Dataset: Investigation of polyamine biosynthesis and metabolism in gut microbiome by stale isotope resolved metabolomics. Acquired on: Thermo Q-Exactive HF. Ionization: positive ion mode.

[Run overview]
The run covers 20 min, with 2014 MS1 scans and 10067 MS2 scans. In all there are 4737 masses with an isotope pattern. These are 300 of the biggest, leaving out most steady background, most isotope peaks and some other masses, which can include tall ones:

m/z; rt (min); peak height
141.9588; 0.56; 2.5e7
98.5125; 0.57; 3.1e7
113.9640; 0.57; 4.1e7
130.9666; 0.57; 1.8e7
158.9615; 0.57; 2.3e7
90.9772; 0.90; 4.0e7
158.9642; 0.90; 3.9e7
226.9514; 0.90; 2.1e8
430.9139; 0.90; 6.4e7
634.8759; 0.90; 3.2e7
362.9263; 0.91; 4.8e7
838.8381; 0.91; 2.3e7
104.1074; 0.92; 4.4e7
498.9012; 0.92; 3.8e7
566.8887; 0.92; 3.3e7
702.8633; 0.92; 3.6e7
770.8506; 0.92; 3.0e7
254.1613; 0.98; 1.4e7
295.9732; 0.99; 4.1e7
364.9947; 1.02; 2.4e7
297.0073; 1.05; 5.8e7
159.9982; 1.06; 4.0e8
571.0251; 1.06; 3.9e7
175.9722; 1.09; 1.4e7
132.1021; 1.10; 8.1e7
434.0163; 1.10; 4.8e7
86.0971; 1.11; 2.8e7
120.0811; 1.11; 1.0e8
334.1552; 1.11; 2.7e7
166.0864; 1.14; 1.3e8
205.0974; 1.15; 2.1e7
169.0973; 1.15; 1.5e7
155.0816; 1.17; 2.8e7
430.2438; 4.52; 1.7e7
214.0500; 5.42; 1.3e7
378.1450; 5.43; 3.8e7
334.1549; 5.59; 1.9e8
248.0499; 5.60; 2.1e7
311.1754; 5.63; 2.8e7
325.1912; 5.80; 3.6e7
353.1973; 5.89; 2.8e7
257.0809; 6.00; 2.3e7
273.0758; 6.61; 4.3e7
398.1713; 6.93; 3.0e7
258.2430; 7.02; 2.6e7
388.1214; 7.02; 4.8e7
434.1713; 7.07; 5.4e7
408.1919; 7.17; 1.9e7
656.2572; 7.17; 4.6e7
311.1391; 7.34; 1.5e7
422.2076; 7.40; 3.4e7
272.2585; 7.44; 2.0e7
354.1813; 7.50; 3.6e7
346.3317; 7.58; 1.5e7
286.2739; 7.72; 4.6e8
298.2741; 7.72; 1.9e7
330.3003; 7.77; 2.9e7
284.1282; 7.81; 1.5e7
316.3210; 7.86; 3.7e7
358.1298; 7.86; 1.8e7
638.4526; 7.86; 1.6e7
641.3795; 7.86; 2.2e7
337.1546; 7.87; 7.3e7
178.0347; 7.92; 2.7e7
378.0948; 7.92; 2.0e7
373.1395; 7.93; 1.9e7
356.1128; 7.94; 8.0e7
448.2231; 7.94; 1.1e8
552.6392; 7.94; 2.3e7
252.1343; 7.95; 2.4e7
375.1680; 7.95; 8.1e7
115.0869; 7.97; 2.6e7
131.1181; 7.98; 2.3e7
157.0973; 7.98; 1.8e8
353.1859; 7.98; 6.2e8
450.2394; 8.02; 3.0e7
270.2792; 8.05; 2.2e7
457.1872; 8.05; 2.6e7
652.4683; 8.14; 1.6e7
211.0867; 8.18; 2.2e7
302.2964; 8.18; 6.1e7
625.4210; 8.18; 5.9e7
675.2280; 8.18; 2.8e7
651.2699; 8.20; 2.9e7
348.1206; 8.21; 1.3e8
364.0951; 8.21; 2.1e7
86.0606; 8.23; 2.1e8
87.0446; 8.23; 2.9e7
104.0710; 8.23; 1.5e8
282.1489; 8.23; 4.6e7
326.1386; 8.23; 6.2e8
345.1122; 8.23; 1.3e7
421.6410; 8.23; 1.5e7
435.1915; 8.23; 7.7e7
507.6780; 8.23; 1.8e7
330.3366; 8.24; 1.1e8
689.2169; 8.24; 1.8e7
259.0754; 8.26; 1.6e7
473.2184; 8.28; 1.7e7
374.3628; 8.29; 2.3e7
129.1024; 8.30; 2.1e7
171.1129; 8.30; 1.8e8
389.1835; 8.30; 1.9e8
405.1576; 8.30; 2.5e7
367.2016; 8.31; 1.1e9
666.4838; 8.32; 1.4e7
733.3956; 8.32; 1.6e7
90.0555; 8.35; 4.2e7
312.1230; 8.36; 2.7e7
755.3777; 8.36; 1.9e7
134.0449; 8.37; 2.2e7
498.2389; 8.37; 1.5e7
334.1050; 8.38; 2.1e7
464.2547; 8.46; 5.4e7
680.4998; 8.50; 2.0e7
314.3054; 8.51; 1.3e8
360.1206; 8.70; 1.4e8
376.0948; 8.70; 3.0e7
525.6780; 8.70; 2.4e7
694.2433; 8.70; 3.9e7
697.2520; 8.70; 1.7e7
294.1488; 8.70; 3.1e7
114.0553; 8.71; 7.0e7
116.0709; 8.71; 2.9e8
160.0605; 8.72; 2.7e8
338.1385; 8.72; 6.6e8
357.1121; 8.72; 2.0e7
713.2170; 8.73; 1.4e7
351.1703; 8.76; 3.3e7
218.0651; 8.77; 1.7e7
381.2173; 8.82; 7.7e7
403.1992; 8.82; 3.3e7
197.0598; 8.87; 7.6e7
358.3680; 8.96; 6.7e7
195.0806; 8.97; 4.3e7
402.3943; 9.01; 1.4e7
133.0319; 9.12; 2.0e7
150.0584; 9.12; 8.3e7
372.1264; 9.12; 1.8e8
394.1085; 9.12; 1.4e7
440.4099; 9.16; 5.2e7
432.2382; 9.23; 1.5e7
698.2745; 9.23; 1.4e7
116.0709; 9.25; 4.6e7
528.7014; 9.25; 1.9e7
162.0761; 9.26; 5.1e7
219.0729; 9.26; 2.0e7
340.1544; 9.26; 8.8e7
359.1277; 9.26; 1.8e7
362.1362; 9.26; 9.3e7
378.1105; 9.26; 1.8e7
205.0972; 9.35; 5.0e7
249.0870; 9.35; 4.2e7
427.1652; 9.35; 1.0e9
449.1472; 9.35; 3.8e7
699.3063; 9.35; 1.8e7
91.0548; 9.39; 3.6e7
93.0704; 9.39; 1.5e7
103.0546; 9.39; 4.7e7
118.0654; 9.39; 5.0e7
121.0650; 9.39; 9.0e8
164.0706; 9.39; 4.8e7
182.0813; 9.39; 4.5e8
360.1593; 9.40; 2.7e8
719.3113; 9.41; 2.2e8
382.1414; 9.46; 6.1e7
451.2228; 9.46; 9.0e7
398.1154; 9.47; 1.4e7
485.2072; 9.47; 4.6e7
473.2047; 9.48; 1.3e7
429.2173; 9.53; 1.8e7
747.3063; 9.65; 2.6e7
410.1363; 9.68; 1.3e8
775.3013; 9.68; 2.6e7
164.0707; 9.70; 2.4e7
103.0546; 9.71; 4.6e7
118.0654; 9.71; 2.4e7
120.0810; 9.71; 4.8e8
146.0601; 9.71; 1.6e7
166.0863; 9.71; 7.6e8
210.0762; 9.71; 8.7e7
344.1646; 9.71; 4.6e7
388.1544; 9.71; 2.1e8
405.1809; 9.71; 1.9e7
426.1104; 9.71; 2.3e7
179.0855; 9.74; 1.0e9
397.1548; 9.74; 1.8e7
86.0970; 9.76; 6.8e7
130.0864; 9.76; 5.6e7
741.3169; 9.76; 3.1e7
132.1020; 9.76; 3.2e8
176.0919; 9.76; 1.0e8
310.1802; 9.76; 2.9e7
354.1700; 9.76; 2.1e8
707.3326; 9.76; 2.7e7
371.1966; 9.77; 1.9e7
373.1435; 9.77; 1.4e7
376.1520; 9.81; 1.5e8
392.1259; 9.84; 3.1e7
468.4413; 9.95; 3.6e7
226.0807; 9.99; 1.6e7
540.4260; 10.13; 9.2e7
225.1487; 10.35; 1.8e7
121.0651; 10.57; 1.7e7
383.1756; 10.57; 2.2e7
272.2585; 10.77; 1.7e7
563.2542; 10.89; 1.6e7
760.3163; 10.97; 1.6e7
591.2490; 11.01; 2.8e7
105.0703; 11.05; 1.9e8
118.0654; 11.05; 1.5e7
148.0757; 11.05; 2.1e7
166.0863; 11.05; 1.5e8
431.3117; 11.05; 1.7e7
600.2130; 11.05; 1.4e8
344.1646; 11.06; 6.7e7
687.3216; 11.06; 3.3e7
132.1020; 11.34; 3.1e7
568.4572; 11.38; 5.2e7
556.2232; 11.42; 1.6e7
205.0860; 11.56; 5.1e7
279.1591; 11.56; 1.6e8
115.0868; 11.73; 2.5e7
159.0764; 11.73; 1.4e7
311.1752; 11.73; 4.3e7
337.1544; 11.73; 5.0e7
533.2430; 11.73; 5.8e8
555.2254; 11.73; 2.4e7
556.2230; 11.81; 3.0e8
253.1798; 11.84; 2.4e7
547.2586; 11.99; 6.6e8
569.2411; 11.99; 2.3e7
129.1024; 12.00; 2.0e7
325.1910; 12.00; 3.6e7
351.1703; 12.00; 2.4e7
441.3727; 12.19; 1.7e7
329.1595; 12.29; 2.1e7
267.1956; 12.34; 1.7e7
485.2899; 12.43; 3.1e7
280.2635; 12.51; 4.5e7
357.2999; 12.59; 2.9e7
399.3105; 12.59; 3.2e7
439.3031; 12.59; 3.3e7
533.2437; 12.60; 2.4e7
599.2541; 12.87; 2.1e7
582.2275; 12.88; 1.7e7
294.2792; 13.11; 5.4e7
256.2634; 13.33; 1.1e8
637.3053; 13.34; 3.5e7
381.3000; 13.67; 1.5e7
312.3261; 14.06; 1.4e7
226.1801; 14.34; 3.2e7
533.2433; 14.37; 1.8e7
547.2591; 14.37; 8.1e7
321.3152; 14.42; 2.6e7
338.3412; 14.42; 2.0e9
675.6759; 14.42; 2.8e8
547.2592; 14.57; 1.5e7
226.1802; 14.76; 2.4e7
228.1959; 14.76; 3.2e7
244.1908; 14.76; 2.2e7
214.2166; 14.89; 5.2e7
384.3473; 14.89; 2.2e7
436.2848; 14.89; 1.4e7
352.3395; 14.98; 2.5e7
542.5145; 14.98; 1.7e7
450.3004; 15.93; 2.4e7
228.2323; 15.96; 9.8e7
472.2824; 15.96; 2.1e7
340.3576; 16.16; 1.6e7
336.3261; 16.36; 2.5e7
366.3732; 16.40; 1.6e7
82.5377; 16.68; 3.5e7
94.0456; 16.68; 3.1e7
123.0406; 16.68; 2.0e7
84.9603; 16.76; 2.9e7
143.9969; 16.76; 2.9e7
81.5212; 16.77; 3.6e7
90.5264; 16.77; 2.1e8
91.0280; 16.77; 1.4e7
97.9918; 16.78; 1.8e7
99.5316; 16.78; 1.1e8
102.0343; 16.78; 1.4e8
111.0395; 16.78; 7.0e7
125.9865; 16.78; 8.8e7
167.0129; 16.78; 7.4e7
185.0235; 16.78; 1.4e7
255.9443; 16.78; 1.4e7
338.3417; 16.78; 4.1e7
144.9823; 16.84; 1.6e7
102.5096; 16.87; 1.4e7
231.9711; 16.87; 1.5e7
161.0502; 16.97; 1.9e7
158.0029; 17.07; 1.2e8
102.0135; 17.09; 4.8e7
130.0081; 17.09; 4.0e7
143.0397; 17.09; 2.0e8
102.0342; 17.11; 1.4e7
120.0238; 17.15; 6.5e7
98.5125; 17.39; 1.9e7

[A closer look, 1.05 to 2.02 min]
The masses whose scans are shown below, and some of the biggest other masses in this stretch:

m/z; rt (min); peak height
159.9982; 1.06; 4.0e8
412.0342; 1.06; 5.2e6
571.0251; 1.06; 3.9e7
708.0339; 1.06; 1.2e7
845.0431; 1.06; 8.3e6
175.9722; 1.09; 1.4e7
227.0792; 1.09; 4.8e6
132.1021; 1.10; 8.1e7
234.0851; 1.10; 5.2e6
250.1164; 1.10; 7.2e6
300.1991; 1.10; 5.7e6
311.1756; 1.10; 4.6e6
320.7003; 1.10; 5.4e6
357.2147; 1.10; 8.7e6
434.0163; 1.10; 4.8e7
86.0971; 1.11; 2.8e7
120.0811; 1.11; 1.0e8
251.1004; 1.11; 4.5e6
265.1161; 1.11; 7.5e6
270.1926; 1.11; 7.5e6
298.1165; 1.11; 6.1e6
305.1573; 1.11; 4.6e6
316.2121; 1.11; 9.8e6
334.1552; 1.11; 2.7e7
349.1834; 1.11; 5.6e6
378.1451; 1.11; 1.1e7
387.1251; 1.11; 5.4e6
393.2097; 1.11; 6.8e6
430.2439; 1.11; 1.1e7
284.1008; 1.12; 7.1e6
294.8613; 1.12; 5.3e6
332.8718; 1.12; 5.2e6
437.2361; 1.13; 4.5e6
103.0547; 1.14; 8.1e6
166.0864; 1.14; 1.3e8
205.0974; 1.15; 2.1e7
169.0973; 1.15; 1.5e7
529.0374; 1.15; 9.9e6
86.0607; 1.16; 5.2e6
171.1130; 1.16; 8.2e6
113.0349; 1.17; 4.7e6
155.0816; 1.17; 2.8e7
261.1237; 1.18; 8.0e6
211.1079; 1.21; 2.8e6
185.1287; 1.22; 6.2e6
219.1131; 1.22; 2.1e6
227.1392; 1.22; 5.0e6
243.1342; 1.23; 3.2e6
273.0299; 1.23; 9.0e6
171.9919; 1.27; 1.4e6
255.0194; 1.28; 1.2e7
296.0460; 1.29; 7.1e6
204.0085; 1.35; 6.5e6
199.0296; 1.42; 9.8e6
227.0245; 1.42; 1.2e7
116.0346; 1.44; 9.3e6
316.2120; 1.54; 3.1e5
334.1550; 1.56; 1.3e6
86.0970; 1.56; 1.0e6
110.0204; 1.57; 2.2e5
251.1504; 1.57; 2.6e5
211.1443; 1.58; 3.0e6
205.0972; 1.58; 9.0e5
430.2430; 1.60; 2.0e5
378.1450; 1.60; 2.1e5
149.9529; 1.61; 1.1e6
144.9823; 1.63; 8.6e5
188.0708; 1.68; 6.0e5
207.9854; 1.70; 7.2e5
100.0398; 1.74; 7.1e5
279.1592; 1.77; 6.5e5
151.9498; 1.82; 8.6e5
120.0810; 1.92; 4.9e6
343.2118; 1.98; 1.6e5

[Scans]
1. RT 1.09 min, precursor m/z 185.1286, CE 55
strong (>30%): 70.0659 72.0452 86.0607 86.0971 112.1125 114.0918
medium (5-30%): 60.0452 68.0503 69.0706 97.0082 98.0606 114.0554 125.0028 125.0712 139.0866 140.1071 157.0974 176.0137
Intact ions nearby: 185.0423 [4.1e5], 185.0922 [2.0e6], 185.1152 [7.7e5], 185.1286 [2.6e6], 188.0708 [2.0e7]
The ion is C9H17N2O2+. (p = 0.98).
Assigned peaks: 60.0452 C2H6NO+ | 68.0503 C4H6N+ | 69.0706 C5H9+ | 70.0659 C4H8N+ | 72.0452 C3H6NO+ | 86.0607 C4H8NO+ | 86.0971 C5H12N+ | 98.0606 C5H8NO+ | 112.1125 C7H14N+ | 114.0554 C5H8NO2+ | 114.0918 C6H12NO+ | 125.0712 C6H9N2O+ | 139.0866 C7H11N2O+ | 140.1071 C8H14NO+ | 157.0974 C7H13N2O2+
Structure candidates for C9H16N2O2 [M+H]+, most likely first: 0.16 3-methyl-6-(2-methylpropyl)piperazine-2,5-dione, CC(C)CC1NC(=O)C(C)NC1=O | 0.84 other

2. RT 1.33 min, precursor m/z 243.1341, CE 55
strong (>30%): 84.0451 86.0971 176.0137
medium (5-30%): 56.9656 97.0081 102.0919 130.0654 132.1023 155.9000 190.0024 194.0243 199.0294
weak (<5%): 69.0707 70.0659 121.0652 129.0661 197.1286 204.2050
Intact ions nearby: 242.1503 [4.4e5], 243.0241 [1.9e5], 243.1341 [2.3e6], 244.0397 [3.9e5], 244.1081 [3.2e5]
The ion is C11H19N2O4+. (p = 1.00).
Assigned peaks: 69.0707 C5H9+ | 84.0451 C4H6NO+ | 86.0971 C5H12N+ | 102.0919 C5H12NO+ | 121.0652 C8H9O+ | 130.0654 C9H8N+ | 132.1023 C6H14NO2+ | 197.1286 C10H17N2O2+

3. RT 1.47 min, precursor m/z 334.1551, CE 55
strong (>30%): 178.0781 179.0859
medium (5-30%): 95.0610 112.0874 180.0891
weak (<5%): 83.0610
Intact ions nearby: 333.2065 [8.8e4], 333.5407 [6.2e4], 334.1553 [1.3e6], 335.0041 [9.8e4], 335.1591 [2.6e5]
Ion C20H20N3O2+, likely [M+H]+ of C20H19N3O2; structure open. (p = 0.99).
Assigned peaks: 95.0610 C5H7N2+ | 112.0874 C5H10N3+ | 178.0781 C14H10+• | 179.0859 C14H11+

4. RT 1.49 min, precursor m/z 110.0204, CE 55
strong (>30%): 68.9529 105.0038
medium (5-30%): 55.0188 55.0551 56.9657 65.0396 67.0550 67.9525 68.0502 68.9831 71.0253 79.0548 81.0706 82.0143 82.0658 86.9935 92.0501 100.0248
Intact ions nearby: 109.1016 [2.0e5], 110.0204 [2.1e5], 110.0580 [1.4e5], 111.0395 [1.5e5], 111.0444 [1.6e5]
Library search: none. No confident formula. The spectrum may be mixed.

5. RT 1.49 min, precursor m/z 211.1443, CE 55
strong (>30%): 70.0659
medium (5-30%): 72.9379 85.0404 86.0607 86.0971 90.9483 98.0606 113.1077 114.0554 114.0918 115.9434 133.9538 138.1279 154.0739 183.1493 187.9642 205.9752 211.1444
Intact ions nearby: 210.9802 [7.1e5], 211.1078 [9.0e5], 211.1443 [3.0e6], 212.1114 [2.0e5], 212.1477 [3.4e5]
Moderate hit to Cyclo(proline-leucine), N1C(=O)C2CCCN2C(=O)C1CC(C)C; C11H18N2O2 as [M+H]+. The formula is firmer than the structure.
Assigned peaks: 70.0659 C4H8N+ | 86.0971 C5H12N+ | 98.0606 C5H8NO+ | 114.0918 C6H12NO+ | 138.1279 C9H16N+ | 183.1493 C10H19N2O+ | 211.1444 precursor

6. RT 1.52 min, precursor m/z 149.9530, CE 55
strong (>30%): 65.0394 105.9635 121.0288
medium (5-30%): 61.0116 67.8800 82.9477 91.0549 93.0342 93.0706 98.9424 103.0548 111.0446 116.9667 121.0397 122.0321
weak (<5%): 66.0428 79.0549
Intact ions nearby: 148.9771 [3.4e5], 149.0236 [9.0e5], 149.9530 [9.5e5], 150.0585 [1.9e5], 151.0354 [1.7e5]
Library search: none. No confident formula. Mass differences fit CO2 to 105.9635.

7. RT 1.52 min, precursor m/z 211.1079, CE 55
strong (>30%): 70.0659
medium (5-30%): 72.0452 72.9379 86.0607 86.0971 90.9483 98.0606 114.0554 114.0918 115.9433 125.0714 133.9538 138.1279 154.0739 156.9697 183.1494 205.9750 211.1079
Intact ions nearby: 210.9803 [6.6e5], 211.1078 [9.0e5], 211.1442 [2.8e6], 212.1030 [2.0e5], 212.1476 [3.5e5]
Ion C10H15N2O3+, likely [M+H]+ of C10H14N2O3; structure open. (p = 0.94).
Assigned peaks: 70.0659 C4H8N+ | 72.0452 C3H6NO+ | 86.0607 C4H8NO+ | 86.0971 C5H12N+ | 98.0606 C5H8NO+ | 114.0554 C5H8NO2+ | 114.0918 C6H12NO+ | 125.0714 C6H9N2O+ | 154.0739 C7H10N2O2+• | 211.1079 precursor
Structure candidates for C10H14N2O3 [M+H]+, most likely first: 0.22 Cyclic-Pro-hyp, O=C1C2CC(O)CN2C(=O)C2CCCN12 | 0.78 other

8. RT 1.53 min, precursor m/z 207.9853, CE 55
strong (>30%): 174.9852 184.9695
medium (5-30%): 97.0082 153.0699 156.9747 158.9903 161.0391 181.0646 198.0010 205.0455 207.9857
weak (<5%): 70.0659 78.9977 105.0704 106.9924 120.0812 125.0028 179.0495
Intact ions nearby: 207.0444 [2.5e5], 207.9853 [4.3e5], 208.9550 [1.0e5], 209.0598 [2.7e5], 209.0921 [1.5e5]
Reads as inorganic or metal-containing ion. (p = 0.80)

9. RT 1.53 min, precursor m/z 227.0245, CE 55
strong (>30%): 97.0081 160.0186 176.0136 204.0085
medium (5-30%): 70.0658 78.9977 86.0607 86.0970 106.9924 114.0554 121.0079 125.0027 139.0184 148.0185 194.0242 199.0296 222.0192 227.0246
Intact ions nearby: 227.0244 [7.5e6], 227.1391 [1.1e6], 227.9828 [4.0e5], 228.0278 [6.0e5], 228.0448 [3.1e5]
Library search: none. No confident formula.

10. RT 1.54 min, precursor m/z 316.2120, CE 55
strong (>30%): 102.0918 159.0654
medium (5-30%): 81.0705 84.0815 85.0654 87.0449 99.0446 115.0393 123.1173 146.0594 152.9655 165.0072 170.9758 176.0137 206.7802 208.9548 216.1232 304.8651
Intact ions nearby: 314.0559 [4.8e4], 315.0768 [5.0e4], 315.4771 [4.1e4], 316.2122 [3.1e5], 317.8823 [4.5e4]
Ion C16H30NO5+, likely [M+H]+ of C16H29NO5; structure open. (p = 0.79).
Assigned peaks: 81.0705 C6H9+ | 84.0815 C5H10N+ | 85.0654 C5H9O+ | 87.0449 C4H7O2+ | 99.0446 C5H7O2+ | 102.0918 C5H12NO+ | 115.0393 C5H7O3+ | 123.1173 C9H15+ | 159.0654 C7H11O4+ | 216.1232 C10H18NO4+
Structure candidates for C16H29NO5 [M+H]+, most likely first: 0.48 COC(=O)CCC(=O)OCCN1C(C)(C)CC(O)CC1(C)C | 0.10 C=C(CC(=O)OC)OOCCN1C(C)(C)CC(O)CC1(C)C | 0.42 other

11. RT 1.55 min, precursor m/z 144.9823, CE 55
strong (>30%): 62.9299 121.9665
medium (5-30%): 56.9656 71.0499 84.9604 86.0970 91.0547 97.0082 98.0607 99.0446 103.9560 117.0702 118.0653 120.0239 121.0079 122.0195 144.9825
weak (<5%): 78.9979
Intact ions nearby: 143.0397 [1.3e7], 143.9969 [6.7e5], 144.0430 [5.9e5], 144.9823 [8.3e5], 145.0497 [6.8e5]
Reads as inorganic or metal-containing ion. (p = 0.80) The spectrum may be mixed.

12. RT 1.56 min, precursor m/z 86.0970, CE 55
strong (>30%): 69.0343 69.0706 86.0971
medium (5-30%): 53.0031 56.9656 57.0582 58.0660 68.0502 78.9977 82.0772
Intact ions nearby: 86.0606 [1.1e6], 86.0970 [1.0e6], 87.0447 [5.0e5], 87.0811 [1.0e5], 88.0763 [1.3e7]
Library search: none. No confident formula. Mass differences fit NH3 to 69.0706. Small ions: 69.0706 C5H9+. The spectrum may be mixed.

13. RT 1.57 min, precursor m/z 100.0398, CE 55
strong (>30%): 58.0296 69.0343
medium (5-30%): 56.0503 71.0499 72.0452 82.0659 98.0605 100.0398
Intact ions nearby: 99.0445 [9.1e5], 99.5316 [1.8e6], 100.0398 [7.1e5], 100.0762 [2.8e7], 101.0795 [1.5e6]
Best ion formula, uncertain: C4H6NO2+. (p = 0.63) The spectrum may be mixed.
Assigned peaks: 56.0503 C3H6N+ | 58.0296 C2H4NO+ | 72.0452 C3H6NO+ | 100.0398 precursor

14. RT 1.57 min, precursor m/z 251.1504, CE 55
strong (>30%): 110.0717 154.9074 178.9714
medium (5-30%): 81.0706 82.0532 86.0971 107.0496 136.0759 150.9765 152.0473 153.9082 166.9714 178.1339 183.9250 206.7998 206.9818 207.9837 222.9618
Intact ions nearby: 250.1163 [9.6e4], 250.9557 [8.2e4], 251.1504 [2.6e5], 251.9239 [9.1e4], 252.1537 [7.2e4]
Ion C12H19N4O2+, likely [M+H]+ of C12H18N4O2; structure open. (p = 0.77) Likely class: Carboxylic acids and derivatives. The spectrum may be mixed.
Assigned peaks: 81.0706 C6H9+ | 86.0971 C5H12N+ | 107.0496 C7H7O+ | 110.0717 C5H8N3+ | 136.0759 C8H10NO+ | 178.1339 C10H16N3+
Structure candidates for C12H18N4O2 [M+H]+, most likely first: 0.13 Cyclo(histidyl-leucyl), CC(C)CC1NC(=O)C(Cc2cnc[nH]2)NC1=O | 0.87 other

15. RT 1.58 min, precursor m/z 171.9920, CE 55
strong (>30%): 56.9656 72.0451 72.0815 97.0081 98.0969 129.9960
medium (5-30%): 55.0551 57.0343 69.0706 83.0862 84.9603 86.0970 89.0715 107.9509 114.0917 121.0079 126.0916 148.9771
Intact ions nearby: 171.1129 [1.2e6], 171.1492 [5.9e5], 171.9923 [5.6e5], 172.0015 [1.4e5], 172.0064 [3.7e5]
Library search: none. No confident formula. The spectrum may be mixed.

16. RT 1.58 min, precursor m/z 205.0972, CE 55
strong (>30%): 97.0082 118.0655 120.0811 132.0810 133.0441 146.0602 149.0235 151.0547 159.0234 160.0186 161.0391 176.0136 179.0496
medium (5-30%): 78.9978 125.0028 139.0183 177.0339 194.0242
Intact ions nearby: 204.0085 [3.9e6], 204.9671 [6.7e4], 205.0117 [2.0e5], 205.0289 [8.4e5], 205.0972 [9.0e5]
Ion C11H13N2O2+, likely [M+H]+ of C11H12N2O2; structure open. Much of the strong signal is not assigned to this ion. The spectrum may be mixed.

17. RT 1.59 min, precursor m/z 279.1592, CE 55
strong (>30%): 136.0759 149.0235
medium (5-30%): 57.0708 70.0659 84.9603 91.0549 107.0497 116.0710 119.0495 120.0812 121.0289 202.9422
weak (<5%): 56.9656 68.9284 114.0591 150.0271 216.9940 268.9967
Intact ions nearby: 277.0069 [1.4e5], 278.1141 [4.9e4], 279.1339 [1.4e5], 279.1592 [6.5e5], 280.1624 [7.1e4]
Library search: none. No confident formula. Small ions: 120.0812 C8H10N+, 116.0710 C5H10NO2+, 107.0497 C7H7O+, 91.0549 C7H7+, 70.0659 C4H8N+.

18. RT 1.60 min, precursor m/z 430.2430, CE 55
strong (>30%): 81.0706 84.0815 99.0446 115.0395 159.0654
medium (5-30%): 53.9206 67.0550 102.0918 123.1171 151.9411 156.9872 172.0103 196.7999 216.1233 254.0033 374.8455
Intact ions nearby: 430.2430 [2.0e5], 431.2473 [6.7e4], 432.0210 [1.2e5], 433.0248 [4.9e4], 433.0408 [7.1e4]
Tentatively COC(=O)CCC(=O)OCCN1C(C)(C)CC(OC(=O)CCC(=O)OC)CC1(C)C or a related isomer (C21H35NO8, [M+H]+). (p = 0.52).
Assigned peaks: 67.0550 C5H7+ | 81.0706 C6H9+ | 84.0815 C5H10N+ | 99.0446 C5H7O2+ | 102.0918 C5H12NO+ | 115.0395 C5H7O3+ | 123.1171 C9H15+ | 159.0654 C7H11O4+ | 172.0103 C2H6NO8+ | 216.1233 C10H18NO4+
Structure candidates for C21H35NO8 [M+H]+, most likely first: 0.42 COC(=O)CCC(=O)OCCN1C(C)(C)CC(OC(=O)CCC(=O)OC)CC1(C)C | 0.58 other

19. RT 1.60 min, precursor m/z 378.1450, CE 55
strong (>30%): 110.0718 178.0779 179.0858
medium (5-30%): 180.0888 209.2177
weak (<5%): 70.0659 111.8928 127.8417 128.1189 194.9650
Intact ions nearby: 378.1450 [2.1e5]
Tentatively O=C(NC(Cc1cnc[nH]1)C(=O)O)OCC1c2ccccc2-c2ccccc21 or a related isomer (C21H19N3O4, [M+H]+). (p = 0.52).
Assigned peaks: 70.0659 C4H8N+ | 110.0718 C5H8N3+ | 178.0779 C14H10+• | 179.0858 C14H11+
Structure candidates for C21H19N3O4 [M+H]+, most likely first: 0.35 O=C(NC(Cc1cnc[nH]1)C(=O)O)OCC1c2ccccc2-c2ccccc21 | 0.04 NC(Cc1cnc[nH]1)(C(=O)O)C(=O)OCC1c2ccccc2-c2ccccc21 | 0.04 O=C(NC(Cc1ccn[nH]1)C(=O)O)OCC1c2ccccc2-c2ccccc21 | 0.03 O=C(NC(Cn1cccn1)C(=O)O)OCC1c2ccccc2-c2ccccc21 | 0.54 other

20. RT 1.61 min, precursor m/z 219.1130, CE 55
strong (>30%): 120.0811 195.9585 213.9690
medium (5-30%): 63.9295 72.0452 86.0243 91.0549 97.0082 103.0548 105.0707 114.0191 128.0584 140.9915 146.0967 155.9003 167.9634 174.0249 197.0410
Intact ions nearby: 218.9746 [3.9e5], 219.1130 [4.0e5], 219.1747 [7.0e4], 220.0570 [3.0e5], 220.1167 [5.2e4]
Ion C12H15N2O2+, likely [M+H]+ of C12H14N2O2; structure open. Much of the strong signal is not assigned to this ion. The spectrum may be mixed.

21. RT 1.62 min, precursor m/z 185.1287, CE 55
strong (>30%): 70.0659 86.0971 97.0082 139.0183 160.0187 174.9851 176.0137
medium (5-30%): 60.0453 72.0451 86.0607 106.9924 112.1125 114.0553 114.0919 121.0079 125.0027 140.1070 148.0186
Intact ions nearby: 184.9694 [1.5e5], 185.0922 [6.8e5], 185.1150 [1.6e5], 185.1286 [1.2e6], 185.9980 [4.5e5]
Best ion formula, uncertain: C9H17N2O2+. Much of the strong signal is not assigned to this ion. The spectrum may be mixed.

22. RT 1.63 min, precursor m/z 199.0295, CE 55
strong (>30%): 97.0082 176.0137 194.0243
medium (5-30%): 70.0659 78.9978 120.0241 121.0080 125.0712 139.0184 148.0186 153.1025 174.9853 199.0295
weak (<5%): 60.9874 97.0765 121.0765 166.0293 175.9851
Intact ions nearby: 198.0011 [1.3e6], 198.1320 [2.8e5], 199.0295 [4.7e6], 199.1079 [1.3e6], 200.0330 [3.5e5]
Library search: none. No confident formula.

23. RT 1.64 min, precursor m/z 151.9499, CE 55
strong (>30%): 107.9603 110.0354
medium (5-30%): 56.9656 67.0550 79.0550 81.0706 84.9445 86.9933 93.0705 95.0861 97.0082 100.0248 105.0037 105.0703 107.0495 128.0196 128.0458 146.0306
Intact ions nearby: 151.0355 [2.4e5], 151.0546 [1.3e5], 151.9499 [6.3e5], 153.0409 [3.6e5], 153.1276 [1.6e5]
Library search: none. No confident formula. Mass differences fit CO2 to 107.9603.

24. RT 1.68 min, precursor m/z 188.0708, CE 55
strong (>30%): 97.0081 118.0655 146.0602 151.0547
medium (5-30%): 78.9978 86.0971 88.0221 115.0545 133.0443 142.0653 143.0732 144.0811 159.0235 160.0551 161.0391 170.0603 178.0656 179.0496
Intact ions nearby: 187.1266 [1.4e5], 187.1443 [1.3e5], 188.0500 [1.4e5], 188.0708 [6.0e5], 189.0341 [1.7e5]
The ion is C11H10NO2+. (p = 1.00).
Assigned peaks: 115.0545 C9H7+ | 118.0655 C8H8N+ | 142.0653 C10H8N+ | 143.0732 C10H9N+• | 144.0811 C10H10N+ | 146.0602 C9H8NO+ | 170.0603 C11H8NO+

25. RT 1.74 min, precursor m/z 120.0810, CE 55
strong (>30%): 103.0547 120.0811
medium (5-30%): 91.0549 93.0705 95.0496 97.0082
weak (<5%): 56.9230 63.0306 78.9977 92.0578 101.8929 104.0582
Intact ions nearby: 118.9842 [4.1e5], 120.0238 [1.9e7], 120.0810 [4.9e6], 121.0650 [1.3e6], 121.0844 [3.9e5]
The ion is C8H10N+. Possibly formed in the source. (p = 1.00).
Assigned peaks: 91.0549 C7H7+ | 93.0705 C7H9+ | 103.0547 C8H7+ | 120.0811 precursor

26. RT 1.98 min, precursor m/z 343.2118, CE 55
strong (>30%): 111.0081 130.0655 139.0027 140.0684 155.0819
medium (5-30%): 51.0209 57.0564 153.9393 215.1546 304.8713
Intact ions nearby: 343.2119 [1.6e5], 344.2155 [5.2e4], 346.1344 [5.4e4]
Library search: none. No confident formula. Small ions: 155.0819 C7H11N2O2+, 130.0655 C9H8N+, 111.0081 C5H3O3+.

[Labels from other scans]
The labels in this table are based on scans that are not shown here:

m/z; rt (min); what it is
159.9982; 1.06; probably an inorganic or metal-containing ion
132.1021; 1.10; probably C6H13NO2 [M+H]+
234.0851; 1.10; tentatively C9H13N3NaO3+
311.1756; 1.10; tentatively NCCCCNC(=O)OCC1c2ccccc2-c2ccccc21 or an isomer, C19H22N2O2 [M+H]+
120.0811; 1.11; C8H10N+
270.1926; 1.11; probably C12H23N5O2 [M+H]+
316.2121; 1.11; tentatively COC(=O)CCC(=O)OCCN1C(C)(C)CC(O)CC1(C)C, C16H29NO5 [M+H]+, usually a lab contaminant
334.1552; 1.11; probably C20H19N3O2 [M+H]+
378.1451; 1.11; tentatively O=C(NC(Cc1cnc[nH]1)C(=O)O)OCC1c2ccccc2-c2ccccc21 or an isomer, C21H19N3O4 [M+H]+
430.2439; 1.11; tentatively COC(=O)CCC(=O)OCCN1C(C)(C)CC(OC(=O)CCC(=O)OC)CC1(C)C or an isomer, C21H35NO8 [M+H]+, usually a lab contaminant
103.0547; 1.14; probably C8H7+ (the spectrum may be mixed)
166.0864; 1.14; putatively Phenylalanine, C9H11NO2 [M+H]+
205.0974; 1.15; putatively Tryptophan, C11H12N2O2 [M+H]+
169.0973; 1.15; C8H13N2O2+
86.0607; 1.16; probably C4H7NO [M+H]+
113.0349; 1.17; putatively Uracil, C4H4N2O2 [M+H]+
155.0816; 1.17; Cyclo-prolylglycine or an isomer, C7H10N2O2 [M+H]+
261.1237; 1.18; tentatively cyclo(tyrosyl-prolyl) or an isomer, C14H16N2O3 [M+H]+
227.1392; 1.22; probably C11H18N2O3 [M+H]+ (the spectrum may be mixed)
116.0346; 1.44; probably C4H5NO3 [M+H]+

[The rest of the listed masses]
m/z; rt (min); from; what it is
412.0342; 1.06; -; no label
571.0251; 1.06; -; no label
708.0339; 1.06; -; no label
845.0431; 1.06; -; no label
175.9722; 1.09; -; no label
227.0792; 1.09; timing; probably [M+Na]+ of the molecule that gives 205.0974 (putatively Tryptophan)
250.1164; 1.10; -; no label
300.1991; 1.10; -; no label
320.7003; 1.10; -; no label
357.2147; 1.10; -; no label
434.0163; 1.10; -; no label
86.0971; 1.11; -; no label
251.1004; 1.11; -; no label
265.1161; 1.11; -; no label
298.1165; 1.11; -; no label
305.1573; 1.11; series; probably a PEG-type polymer or detergent, in a series 44.026 Da apart in neutral mass
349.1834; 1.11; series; probably a PEG-type polymer or detergent, in a series 44.026 Da apart in neutral mass
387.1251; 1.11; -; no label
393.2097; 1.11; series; probably a PEG-type polymer or detergent, in a series 44.026 Da apart in neutral mass
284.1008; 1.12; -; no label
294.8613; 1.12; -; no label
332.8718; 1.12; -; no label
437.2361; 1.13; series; probably a PEG-type polymer or detergent, in a series 44.026 Da apart in neutral mass
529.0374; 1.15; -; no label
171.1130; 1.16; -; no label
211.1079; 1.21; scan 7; probably C10H14N2O3 [M+H]+
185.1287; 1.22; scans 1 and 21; C9H17N2O2+
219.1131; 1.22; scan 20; probably C12H14N2O2 [M+H]+ (the spectrum may be mixed)
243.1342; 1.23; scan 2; C11H19N2O4+
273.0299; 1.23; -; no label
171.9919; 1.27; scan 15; no label
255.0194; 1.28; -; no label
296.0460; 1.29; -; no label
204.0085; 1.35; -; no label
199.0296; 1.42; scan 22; no label
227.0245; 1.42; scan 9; no label
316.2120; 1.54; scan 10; probably C16H29NO5 [M+H]+
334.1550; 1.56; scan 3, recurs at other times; probably C20H19N3O2 [M+H]+ (perhaps background, or a peak's tail)
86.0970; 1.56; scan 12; no label
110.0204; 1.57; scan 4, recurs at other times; no label (perhaps background, or a peak's tail)
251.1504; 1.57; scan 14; probably C12H18N4O2 [M+H]+ (the spectrum may be mixed)
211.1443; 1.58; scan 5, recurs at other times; tentatively Cyclo(proline-leucine) or an isomer, C11H18N2O2 [M+H]+ (perhaps background, or a peak's tail)
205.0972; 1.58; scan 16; probably C11H12N2O2 [M+H]+ (the spectrum may be mixed)
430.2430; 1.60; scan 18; tentatively COC(=O)CCC(=O)OCCN1C(C)(C)CC(OC(=O)CCC(=O)OC)CC1(C)C or an isomer, C21H35NO8 [M+H]+, usually a lab contaminant
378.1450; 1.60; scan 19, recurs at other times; tentatively O=C(NC(Cc1cnc[nH]1)C(=O)O)OCC1c2ccccc2-c2ccccc21 or an isomer, C21H19N3O4 [M+H]+ (perhaps background, or a peak's tail)
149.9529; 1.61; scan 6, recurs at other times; no label (perhaps background, or a peak's tail)
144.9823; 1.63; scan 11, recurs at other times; probably an inorganic or metal-containing ion (perhaps background, or a peak's tail)
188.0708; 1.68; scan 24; C11H10NO2+
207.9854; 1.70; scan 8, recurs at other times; probably an inorganic or metal-containing ion (perhaps background, or a peak's tail)
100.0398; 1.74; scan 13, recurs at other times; tentatively C4H6NO2+ (the spectrum may be mixed) (perhaps background, or a peak's tail)
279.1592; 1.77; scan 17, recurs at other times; no label (perhaps background, or a peak's tail)
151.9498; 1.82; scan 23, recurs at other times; no label (perhaps background, or a peak's tail)
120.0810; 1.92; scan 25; C8H10N+
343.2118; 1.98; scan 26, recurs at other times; no label (perhaps background, or a peak's tail)

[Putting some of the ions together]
- At 1.15 min, 2 masses probably come from one molecule, putatively Tryptophan (C11H12N2O2): 205.0974 [M+H]+ and 227.0792 [M+Na]+.